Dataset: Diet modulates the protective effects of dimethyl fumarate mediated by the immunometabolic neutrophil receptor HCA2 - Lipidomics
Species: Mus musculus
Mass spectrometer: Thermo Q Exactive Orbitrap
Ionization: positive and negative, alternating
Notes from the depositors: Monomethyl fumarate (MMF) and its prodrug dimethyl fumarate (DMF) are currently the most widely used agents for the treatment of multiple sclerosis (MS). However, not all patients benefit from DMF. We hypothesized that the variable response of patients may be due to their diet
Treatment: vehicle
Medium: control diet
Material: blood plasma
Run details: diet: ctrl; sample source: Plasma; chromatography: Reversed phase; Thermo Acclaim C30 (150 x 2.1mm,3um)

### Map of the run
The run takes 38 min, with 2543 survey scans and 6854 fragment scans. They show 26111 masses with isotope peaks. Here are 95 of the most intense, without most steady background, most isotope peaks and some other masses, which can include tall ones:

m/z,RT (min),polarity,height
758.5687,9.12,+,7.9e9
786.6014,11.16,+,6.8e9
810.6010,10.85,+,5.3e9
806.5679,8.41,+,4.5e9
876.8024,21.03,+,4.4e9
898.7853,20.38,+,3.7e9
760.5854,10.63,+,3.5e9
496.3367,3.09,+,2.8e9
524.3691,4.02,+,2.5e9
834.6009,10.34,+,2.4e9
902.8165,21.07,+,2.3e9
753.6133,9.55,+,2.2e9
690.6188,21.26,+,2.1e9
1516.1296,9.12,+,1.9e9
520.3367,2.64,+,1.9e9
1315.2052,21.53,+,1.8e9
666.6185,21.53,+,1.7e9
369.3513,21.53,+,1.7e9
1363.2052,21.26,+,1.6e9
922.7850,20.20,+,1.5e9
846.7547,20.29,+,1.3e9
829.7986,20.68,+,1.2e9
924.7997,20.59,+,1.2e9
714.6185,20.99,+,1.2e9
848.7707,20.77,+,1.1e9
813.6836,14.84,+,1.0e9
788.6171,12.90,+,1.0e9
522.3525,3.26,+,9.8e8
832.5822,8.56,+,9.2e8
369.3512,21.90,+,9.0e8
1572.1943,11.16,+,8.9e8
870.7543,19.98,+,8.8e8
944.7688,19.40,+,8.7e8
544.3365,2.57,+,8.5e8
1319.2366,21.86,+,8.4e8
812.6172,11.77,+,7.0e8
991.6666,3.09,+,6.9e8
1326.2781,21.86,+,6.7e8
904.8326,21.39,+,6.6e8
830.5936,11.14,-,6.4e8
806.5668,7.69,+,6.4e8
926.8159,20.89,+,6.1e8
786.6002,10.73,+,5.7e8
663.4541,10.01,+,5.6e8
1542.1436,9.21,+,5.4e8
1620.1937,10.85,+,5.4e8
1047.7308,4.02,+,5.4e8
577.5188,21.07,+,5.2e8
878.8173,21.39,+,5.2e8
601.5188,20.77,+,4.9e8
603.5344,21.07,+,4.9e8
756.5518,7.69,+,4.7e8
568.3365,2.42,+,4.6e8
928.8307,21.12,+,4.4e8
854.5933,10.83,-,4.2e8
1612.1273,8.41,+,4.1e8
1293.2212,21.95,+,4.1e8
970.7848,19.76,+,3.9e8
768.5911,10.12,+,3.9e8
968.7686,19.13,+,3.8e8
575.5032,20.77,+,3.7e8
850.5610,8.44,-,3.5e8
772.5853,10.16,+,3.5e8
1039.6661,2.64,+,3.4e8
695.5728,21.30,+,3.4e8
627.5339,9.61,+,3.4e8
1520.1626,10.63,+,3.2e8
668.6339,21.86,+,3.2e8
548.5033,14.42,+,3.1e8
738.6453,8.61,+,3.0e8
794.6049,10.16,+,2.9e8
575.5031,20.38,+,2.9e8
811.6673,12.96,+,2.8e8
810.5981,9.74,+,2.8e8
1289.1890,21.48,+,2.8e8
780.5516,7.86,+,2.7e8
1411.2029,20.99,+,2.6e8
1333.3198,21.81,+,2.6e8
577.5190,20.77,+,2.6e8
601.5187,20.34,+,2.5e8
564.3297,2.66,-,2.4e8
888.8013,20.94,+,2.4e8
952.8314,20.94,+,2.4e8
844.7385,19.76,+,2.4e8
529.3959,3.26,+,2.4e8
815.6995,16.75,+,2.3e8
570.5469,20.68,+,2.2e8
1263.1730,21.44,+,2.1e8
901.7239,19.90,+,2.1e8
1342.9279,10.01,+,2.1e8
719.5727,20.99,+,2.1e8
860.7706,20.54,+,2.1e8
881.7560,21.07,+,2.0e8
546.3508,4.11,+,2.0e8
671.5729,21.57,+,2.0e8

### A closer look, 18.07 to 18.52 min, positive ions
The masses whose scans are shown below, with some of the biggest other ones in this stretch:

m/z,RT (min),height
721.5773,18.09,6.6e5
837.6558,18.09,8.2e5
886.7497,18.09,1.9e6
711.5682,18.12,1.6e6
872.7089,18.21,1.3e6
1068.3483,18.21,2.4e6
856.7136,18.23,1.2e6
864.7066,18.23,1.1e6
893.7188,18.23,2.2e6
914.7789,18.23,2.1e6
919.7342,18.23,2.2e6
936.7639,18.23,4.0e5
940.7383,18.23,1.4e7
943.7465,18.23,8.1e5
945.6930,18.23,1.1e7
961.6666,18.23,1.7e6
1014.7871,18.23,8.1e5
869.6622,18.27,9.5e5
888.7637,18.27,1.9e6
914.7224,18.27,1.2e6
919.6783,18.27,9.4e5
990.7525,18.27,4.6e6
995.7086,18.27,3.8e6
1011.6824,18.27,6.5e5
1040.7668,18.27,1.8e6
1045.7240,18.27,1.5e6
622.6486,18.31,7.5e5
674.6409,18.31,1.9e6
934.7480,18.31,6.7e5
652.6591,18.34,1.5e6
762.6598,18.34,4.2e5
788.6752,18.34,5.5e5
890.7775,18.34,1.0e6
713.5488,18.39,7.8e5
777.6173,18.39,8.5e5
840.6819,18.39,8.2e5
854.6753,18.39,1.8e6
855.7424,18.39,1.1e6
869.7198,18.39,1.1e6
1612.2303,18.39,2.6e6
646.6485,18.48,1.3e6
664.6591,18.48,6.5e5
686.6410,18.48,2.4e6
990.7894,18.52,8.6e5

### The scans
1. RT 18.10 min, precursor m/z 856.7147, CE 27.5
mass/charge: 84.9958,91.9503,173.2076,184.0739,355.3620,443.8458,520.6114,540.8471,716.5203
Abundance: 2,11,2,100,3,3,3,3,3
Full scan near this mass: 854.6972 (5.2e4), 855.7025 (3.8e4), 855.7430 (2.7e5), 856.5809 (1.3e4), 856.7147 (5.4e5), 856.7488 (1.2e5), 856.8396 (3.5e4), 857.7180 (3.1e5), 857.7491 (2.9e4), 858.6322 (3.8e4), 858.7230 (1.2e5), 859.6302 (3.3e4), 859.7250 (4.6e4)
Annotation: Level 3: PC O-42:2 | C50H98NO7P | [M+H]+.
Fragment ions: m/z 184.0739 C5H15NO4P+

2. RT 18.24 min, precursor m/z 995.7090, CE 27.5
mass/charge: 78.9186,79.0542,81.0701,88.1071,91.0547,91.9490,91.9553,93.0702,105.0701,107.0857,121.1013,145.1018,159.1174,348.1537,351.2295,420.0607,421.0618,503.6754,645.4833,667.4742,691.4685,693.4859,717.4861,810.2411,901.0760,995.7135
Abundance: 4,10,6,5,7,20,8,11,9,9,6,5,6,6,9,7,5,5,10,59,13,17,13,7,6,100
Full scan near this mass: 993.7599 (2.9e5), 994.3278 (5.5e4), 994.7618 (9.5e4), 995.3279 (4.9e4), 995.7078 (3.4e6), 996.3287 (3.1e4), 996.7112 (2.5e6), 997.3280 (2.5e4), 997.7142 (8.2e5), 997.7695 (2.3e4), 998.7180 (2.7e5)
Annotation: Tentative composition C65H96NaO6+.
Fragment ions: m/z 79.0542 C6H7+; m/z 81.0701 C6H9+; m/z 91.0547 C7H7+; m/z 93.0702 C7H9+; m/z 105.0701 C8H9+; m/z 107.0857 C8H11+; m/z 121.1013 C9H13+; m/z 145.1018 C11H13+; m/z 159.1174 C12H15+; m/z 351.2295 C22H32NaO2+; m/z 645.4833 C41H66NaO4+; m/z 691.4685 C45H64NaO4+; m/z 995.7135 C65H96NaO6+ precursor

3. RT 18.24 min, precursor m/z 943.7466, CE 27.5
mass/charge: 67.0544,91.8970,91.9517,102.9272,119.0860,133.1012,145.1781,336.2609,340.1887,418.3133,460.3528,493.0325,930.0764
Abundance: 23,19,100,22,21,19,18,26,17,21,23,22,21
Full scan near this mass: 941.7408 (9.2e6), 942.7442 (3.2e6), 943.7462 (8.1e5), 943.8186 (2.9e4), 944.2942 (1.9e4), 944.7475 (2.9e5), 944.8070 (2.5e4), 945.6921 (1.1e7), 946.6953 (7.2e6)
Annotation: By mass alone: 133.1012 C10H13+, 119.0860 C9H11+, 67.0544 C5H7+.

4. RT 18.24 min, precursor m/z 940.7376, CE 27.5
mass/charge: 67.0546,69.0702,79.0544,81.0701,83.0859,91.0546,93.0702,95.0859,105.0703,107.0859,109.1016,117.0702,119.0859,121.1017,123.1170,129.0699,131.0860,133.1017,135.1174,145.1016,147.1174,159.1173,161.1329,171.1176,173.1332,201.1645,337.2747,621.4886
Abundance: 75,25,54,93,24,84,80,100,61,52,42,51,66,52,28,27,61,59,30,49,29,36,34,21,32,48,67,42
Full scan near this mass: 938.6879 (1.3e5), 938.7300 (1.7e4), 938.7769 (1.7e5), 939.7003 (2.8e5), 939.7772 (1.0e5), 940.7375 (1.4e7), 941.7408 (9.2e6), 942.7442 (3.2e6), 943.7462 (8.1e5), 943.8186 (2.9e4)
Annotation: Tentative composition C61H98NO6+.
Fragment ions: m/z 67.0546 C5H7+; m/z 69.0702 C5H9+; m/z 79.0544 C6H7+; m/z 81.0701 C6H9+; m/z 83.0859 C6H11+; m/z 91.0546 C7H7+; m/z 93.0702 C7H9+; m/z 95.0859 C7H11+; m/z 105.0703 C8H9+; m/z 107.0859 C8H11+; m/z 109.1016 C8H13+; m/z 117.0702 C9H9+; m/z 119.0859 C9H11+; m/z 121.1017 C9H13+; m/z 123.1170 C9H15+; m/z 129.0699 C10H9+; m/z 131.0860 C10H11+; m/z 133.1017 C10H13+; m/z 135.1174 C10H15+; m/z 145.1016 C11H13+; m/z 147.1174 C11H15+; m/z 159.1173 C12H15+; m/z 161.1329 C12H17+; m/z 171.1176 C13H15+; m/z 173.1332 C13H17+; m/z 201.1645 C15H21+; m/z 337.2747 C21H37O3+; m/z 621.4886 C41H65O4+

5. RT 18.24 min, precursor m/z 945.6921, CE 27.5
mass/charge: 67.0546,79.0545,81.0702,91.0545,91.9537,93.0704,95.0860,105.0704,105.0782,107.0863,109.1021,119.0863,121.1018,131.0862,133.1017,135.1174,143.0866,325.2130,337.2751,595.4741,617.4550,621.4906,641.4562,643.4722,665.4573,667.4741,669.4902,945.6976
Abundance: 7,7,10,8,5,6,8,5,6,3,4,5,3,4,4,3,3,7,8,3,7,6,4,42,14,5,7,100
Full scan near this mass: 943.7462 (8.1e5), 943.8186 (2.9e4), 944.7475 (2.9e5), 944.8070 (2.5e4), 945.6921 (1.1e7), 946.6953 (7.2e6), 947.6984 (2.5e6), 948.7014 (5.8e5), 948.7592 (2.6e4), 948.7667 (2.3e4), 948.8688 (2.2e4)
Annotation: Comes out with scan 4, and the two masses fit one molecule, C61H94O6, as [M+NH4]+ there and [M+Na]+ here. The ion is then C61H94NaO6+.
Fragment ions: m/z 67.0546 C5H7+; m/z 79.0545 C6H7+; m/z 81.0702 C6H9+; m/z 91.0545 C7H7+; m/z 93.0704 C7H9+; m/z 95.0860 C7H11+; m/z 105.0704 C8H9+; m/z 107.0863 C8H11+; m/z 109.1021 C8H13+; m/z 119.0863 C9H11+; m/z 121.1018 C9H13+; m/z 131.0862 C10H11+; m/z 133.1017 C10H13+; m/z 135.1174 C10H15+; m/z 143.0866 C11H11+; m/z 325.2130 C20H30NaO2+; m/z 337.2751 C21H37O3+; m/z 945.6976 C61H94NaO6+ precursor

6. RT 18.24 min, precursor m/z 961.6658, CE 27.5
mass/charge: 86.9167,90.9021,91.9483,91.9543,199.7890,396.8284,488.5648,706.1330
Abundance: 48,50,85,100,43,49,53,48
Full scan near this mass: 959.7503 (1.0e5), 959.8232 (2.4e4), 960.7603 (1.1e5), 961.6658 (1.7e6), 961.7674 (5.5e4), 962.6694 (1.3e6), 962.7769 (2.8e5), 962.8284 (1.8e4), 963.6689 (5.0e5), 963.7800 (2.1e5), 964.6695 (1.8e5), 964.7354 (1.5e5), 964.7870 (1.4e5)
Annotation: Appears at about the same time as scan 4, and together they fit one molecule, C61H94O6, as [M+NH4]+ there and [M+K]+ here. That would make the ion C61H94KO6+.

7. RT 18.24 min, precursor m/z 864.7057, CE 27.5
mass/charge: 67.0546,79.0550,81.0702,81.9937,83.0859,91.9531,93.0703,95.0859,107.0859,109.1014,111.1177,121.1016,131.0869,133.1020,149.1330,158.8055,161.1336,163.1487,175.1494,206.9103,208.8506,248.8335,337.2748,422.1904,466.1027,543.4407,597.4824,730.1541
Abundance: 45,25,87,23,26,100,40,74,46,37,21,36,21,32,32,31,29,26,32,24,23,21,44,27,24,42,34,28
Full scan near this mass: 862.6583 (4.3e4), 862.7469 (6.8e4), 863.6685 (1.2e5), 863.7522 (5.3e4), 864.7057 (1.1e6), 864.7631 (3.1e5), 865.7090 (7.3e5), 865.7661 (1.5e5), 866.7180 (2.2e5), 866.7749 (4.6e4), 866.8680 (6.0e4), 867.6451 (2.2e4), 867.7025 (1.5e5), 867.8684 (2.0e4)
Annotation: Tentative composition C55H94NO6+. Estimated probability 0.63.
Fragment ions: m/z 67.0546 C5H7+; m/z 79.0550 C6H7+; m/z 81.0702 C6H9+; m/z 83.0859 C6H11+; m/z 93.0703 C7H9+; m/z 95.0859 C7H11+; m/z 107.0859 C8H11+; m/z 109.1014 C8H13+; m/z 111.1177 C8H15+; m/z 121.1016 C9H13+; m/z 131.0869 C10H11+; m/z 133.1020 C10H13+; m/z 149.1330 C11H17+; m/z 161.1336 C12H17+; m/z 163.1487 C12H19+; m/z 175.1494 C13H19+; m/z 337.2748 C21H37O3+; m/z 543.4407 C35H59O4+

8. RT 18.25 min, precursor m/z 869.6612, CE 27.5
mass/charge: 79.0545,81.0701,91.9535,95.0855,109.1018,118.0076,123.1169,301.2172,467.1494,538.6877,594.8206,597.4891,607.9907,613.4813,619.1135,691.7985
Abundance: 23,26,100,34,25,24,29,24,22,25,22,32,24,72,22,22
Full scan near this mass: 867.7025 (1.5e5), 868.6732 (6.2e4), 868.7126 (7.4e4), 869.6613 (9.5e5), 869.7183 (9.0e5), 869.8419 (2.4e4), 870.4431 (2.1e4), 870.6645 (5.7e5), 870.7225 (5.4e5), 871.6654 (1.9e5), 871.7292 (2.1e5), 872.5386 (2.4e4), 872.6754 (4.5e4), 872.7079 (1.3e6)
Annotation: Tentative composition C55H90NaO6+. This ion alone may not settle the call. Estimated probability 0.78.
Fragment ions: m/z 79.0545 C6H7+; m/z 81.0701 C6H9+; m/z 95.0855 C7H11+; m/z 109.1018 C8H13+; m/z 123.1169 C9H15+; m/z 301.2172 C20H29O2+

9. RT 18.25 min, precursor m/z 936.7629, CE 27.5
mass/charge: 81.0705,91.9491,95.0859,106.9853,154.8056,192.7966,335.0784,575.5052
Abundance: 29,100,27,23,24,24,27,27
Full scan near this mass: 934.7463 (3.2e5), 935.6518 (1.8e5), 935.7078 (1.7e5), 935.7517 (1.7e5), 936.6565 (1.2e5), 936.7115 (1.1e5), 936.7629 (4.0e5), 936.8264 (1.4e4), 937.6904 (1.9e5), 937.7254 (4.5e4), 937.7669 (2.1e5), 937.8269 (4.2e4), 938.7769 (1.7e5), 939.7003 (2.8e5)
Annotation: Tentative composition C57H103NNaO7+. This ion alone may not settle the call. Some main peaks are unassigned, so the spectrum may be mixed.

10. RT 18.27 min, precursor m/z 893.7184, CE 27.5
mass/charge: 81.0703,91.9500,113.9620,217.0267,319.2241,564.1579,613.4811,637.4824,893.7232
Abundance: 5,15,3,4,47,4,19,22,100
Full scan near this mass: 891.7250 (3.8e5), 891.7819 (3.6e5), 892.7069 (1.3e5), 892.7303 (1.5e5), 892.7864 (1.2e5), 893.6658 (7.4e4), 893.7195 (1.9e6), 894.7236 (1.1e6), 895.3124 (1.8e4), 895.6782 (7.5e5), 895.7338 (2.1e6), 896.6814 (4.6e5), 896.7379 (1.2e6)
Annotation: Tentative composition C55H98NaO7+.
Fragment ions: m/z 81.0703 C6H9+; m/z 319.2241 C18H32NaO3+; m/z 637.4824 C39H66NaO5+; m/z 893.7232 C55H98NaO7+ precursor

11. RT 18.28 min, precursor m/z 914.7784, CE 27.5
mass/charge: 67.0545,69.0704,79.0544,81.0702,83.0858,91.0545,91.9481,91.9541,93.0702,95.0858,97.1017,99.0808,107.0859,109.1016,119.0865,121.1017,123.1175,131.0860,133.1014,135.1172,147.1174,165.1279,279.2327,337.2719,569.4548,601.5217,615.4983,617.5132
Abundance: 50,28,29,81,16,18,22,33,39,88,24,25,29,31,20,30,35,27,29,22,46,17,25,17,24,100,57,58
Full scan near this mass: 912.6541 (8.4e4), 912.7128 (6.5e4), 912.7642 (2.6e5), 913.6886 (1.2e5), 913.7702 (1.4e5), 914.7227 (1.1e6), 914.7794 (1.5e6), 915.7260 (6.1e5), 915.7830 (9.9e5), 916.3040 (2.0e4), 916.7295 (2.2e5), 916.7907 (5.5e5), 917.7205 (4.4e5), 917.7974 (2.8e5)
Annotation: Tentative composition C57H104NO7+.
Fragment ions: m/z 67.0545 C5H7+; m/z 69.0704 C5H9+; m/z 79.0544 C6H7+; m/z 81.0702 C6H9+; m/z 83.0858 C6H11+; m/z 91.0545 C7H7+; m/z 93.0702 C7H9+; m/z 95.0858 C7H11+; m/z 97.1017 C7H13+; m/z 99.0808 C6H11O+; m/z 107.0859 C8H11+; m/z 109.1016 C8H13+; m/z 119.0865 C9H11+; m/z 121.1017 C9H13+; m/z 123.1175 C9H15+; m/z 131.0860 C10H11+; m/z 133.1014 C10H13+; m/z 135.1172 C10H15+; m/z 147.1174 C11H15+; m/z 165.1279 C11H17O+; m/z 279.2327 C18H31O2+; m/z 569.4548 C37H61O4+; m/z 601.5217 C39H69O4+; m/z 615.4983 C39H67O5+; m/z 617.5132 C39H69O5+

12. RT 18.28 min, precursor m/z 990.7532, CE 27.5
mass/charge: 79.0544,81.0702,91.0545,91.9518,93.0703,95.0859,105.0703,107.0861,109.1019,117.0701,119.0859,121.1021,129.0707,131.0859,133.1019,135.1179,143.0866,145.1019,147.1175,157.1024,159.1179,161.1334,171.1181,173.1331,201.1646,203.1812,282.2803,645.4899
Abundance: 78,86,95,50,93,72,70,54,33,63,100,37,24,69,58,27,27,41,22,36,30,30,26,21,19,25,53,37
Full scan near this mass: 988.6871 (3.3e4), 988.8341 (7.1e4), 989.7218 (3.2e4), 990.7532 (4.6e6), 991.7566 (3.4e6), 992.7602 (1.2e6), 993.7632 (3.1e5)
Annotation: Elutes with scan 2, and the two masses fit one molecule, C65H96O6, as [M+Na]+ there and [M+NH4]+ here. The ion is then C65H100NO6+.
Fragment ions: m/z 79.0544 C6H7+; m/z 81.0702 C6H9+; m/z 91.0545 C7H7+; m/z 93.0703 C7H9+; m/z 95.0859 C7H11+; m/z 105.0703 C8H9+; m/z 107.0861 C8H11+; m/z 109.1019 C8H13+; m/z 117.0701 C9H9+; m/z 119.0859 C9H11+; m/z 121.1021 C9H13+; m/z 129.0707 C10H9+; m/z 131.0859 C10H11+; m/z 133.1019 C10H13+; m/z 135.1179 C10H15+; m/z 143.0866 C11H11+; m/z 145.1019 C11H13+; m/z 147.1175 C11H15+; m/z 157.1024 C12H13+; m/z 159.1179 C12H15+; m/z 161.1334 C12H17+; m/z 171.1181 C13H15+; m/z 173.1331 C13H17+; m/z 201.1646 C15H21+; m/z 203.1812 C15H23+; m/z 282.2803 C18H36NO+; m/z 645.4899 C43H65O4+

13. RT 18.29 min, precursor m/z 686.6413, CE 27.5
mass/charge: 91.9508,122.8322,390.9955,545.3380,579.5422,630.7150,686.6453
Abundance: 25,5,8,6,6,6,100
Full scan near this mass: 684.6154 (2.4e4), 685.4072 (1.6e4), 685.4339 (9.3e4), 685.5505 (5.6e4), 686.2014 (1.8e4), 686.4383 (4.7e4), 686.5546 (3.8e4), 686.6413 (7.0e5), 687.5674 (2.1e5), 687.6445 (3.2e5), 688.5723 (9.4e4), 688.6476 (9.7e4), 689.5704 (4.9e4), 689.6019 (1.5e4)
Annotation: Reads as inorganic or metal-containing ion. Estimated probability 0.65.

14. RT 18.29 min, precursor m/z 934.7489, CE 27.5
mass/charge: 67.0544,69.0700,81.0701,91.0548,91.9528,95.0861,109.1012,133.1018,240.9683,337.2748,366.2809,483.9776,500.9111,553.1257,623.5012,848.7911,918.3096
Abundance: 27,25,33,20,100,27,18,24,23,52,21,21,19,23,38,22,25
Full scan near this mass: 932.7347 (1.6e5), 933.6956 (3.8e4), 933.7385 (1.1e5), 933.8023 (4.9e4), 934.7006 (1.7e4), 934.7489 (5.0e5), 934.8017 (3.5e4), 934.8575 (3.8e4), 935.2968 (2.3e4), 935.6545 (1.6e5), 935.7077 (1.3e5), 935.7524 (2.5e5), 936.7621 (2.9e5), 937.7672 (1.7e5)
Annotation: Tentative composition C57H101NNaO7+. This ion alone may not settle the call. Estimated probability 0.90.
Fragment ions: m/z 67.0544 C5H7+; m/z 69.0700 C5H9+; m/z 81.0701 C6H9+; m/z 91.0548 C7H7+; m/z 95.0861 C7H11+; m/z 109.1012 C8H13+; m/z 133.1018 C10H13+; m/z 366.2809 C25H36NO+

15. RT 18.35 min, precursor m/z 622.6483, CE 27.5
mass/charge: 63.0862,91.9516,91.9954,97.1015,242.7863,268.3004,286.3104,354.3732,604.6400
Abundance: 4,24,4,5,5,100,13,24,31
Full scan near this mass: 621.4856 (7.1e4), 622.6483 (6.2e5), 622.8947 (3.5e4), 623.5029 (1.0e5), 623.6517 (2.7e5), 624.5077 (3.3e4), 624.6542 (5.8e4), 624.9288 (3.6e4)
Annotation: Likely formula C41H83NO2 ([M+H]+, ion C41H84NO2+). Estimated probability 0.97. Likely class: Fatty Acyls.
Possible structures for C41H83NO2 [M+H]+ (probability): CCCCCCCCCCCCCCCCCCCCCCC(=O)NC(C)C(O)CCCCCCCCCCCCCCC (in silico) 19%; none of these 81%
Fragment ions: m/z 97.1015 C7H13+; m/z 268.3004 C18H38N+; m/z 286.3104 C18H40NO+; m/z 354.3732 C23H48NO+; m/z 604.6400 C41H82NO+

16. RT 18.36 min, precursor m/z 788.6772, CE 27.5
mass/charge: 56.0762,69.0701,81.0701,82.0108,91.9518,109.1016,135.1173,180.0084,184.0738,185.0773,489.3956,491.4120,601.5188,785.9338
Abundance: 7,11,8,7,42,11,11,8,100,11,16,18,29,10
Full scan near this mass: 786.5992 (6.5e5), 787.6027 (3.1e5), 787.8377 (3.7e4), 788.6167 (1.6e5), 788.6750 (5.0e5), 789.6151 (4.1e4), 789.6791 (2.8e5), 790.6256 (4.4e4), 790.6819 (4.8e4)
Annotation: triacylglycerol; TG 46:4; C49H86O6; [M+NH4]+. Only the total of carbons and double bonds is known.
Fragment ions: m/z 69.0701 C5H9+; m/z 81.0701 C6H9+; m/z 109.1016 C8H13+; m/z 135.1173 C10H15+; m/z 489.3956 C31H53O4+; m/z 491.4120 C31H55O4+; m/z 601.5188 C39H69O4+

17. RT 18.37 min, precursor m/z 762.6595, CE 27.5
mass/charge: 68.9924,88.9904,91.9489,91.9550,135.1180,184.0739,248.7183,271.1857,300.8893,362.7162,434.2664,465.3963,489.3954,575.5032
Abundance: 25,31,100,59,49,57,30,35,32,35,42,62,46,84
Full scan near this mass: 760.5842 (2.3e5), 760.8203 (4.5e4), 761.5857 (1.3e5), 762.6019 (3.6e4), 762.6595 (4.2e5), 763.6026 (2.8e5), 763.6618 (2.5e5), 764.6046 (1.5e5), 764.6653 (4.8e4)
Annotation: Level 3: TG 44:3 | C47H84O6 | [M+NH4]+. Only the total of carbons and double bonds is known.
Fragment ions: m/z 135.1180 C10H15+; m/z 465.3963 C29H53O4+; m/z 489.3954 C31H53O4+; m/z 575.5032 C37H67O4+

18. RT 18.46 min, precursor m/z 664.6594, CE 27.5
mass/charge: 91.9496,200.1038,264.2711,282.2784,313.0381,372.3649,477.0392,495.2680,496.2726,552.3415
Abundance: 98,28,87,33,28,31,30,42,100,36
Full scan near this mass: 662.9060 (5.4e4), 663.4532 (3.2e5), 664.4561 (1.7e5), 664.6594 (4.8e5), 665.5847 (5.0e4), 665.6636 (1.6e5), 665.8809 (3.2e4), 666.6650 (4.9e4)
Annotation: Cer 18:1;O2/25:0, C43H85NO3, [M+H]+; ceramide by its class-specific fragments.
Fragment ions: m/z 264.2711 C18H34N+; m/z 282.2784 C18H36NO+

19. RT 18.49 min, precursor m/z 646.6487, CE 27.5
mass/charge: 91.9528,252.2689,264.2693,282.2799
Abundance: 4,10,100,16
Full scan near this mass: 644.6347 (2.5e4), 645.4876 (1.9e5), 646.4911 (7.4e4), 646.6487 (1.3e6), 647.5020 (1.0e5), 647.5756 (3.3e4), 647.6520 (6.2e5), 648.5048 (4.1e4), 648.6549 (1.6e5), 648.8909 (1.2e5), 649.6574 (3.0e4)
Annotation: ceramide; Cer 18:1;O2/25:0; C43H85NO3; [M+H-H2O]+.
Fragment ions: m/z 252.2689 C17H34N+; m/z 264.2693 C18H34N+; m/z 282.2799 C18H36NO+

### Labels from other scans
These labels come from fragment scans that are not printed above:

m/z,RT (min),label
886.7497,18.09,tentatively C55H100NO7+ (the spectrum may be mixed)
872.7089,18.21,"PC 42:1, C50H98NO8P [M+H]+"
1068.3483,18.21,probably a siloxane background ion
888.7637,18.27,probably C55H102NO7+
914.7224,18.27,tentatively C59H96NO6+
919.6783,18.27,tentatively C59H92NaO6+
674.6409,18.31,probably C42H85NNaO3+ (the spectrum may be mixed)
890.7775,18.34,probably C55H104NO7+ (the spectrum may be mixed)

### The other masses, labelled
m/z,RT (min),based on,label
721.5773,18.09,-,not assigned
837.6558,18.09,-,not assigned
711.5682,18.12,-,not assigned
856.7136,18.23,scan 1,"PC O-42:2, C50H98NO7P [M+H]+"
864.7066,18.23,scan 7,tentatively C55H94NO6+
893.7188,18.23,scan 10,tentatively C55H98NaO7+
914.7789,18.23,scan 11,tentatively C57H104NO7+
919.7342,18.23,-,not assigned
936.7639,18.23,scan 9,tentatively C57H103NNaO7+ (the spectrum may be mixed)
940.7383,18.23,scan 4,"tentatively C61H98NO6+, which with 945.6930 and 961.6666 fits [M+NH4]+ of C61H94O6"
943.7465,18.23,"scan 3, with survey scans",probably an isotope peak of 940.7383
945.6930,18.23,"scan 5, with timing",probably [M+Na]+ of the molecule that gives 940.7383 (tentatively C61H94O6)
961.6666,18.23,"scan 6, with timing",probably [M+K]+ of the molecule that gives 940.7383 (tentatively C61H94O6)
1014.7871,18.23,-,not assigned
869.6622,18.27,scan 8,tentatively C55H90NaO6+
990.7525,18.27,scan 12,"C65H100NO6+, which with 995.7086 and 1011.6824 fits [M+NH4]+ of C65H96O6"
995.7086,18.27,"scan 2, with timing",probably [M+Na]+ of the molecule that gives 990.7525 (C65H96O6)
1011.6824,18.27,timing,probably [M+K]+ of the molecule that gives 990.7525 (C65H96O6)
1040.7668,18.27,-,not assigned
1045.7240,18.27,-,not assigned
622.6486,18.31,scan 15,probably C41H83NO2 [M+H]+
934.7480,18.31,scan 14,tentatively C57H101NNaO7+
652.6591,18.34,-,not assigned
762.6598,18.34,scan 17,"TG 44:3, C47H84O6 [M+NH4]+"
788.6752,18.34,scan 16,"TG 46:4, C49H86O6 [M+NH4]+"
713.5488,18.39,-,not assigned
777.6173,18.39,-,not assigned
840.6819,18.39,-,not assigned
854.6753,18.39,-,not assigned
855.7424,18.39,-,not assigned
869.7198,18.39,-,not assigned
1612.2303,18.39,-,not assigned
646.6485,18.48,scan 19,"Cer 18:1;O2/25:0, C43H85NO3 [M+H-H2O]+"
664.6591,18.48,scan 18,"Cer 18:1;O2/25:0, C43H85NO3 [M+H]+"
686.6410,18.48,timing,probably [M+Na]+ of the molecule that gives 664.6591 (Cer 18:1;O2/25:0)
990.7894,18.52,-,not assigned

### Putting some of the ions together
- At 18.23 min, 3 masses probably come from one molecule, C61H94O6: 940.7383 [M+NH4]+, 945.6930 [M+Na]+ and 961.6666 [M+K]+.
- At 18.27 min, 3 masses probably come from one molecule, C65H96O6: 990.7525 [M+NH4]+, 995.7086 [M+Na]+ and 1011.6824 [M+K]+.
- At 18.48 min, 2 masses probably come from one molecule, Cer 18:1;O2/25:0 (C43H85NO3): 664.6591 [M+H]+ and 686.6410 [M+Na]+.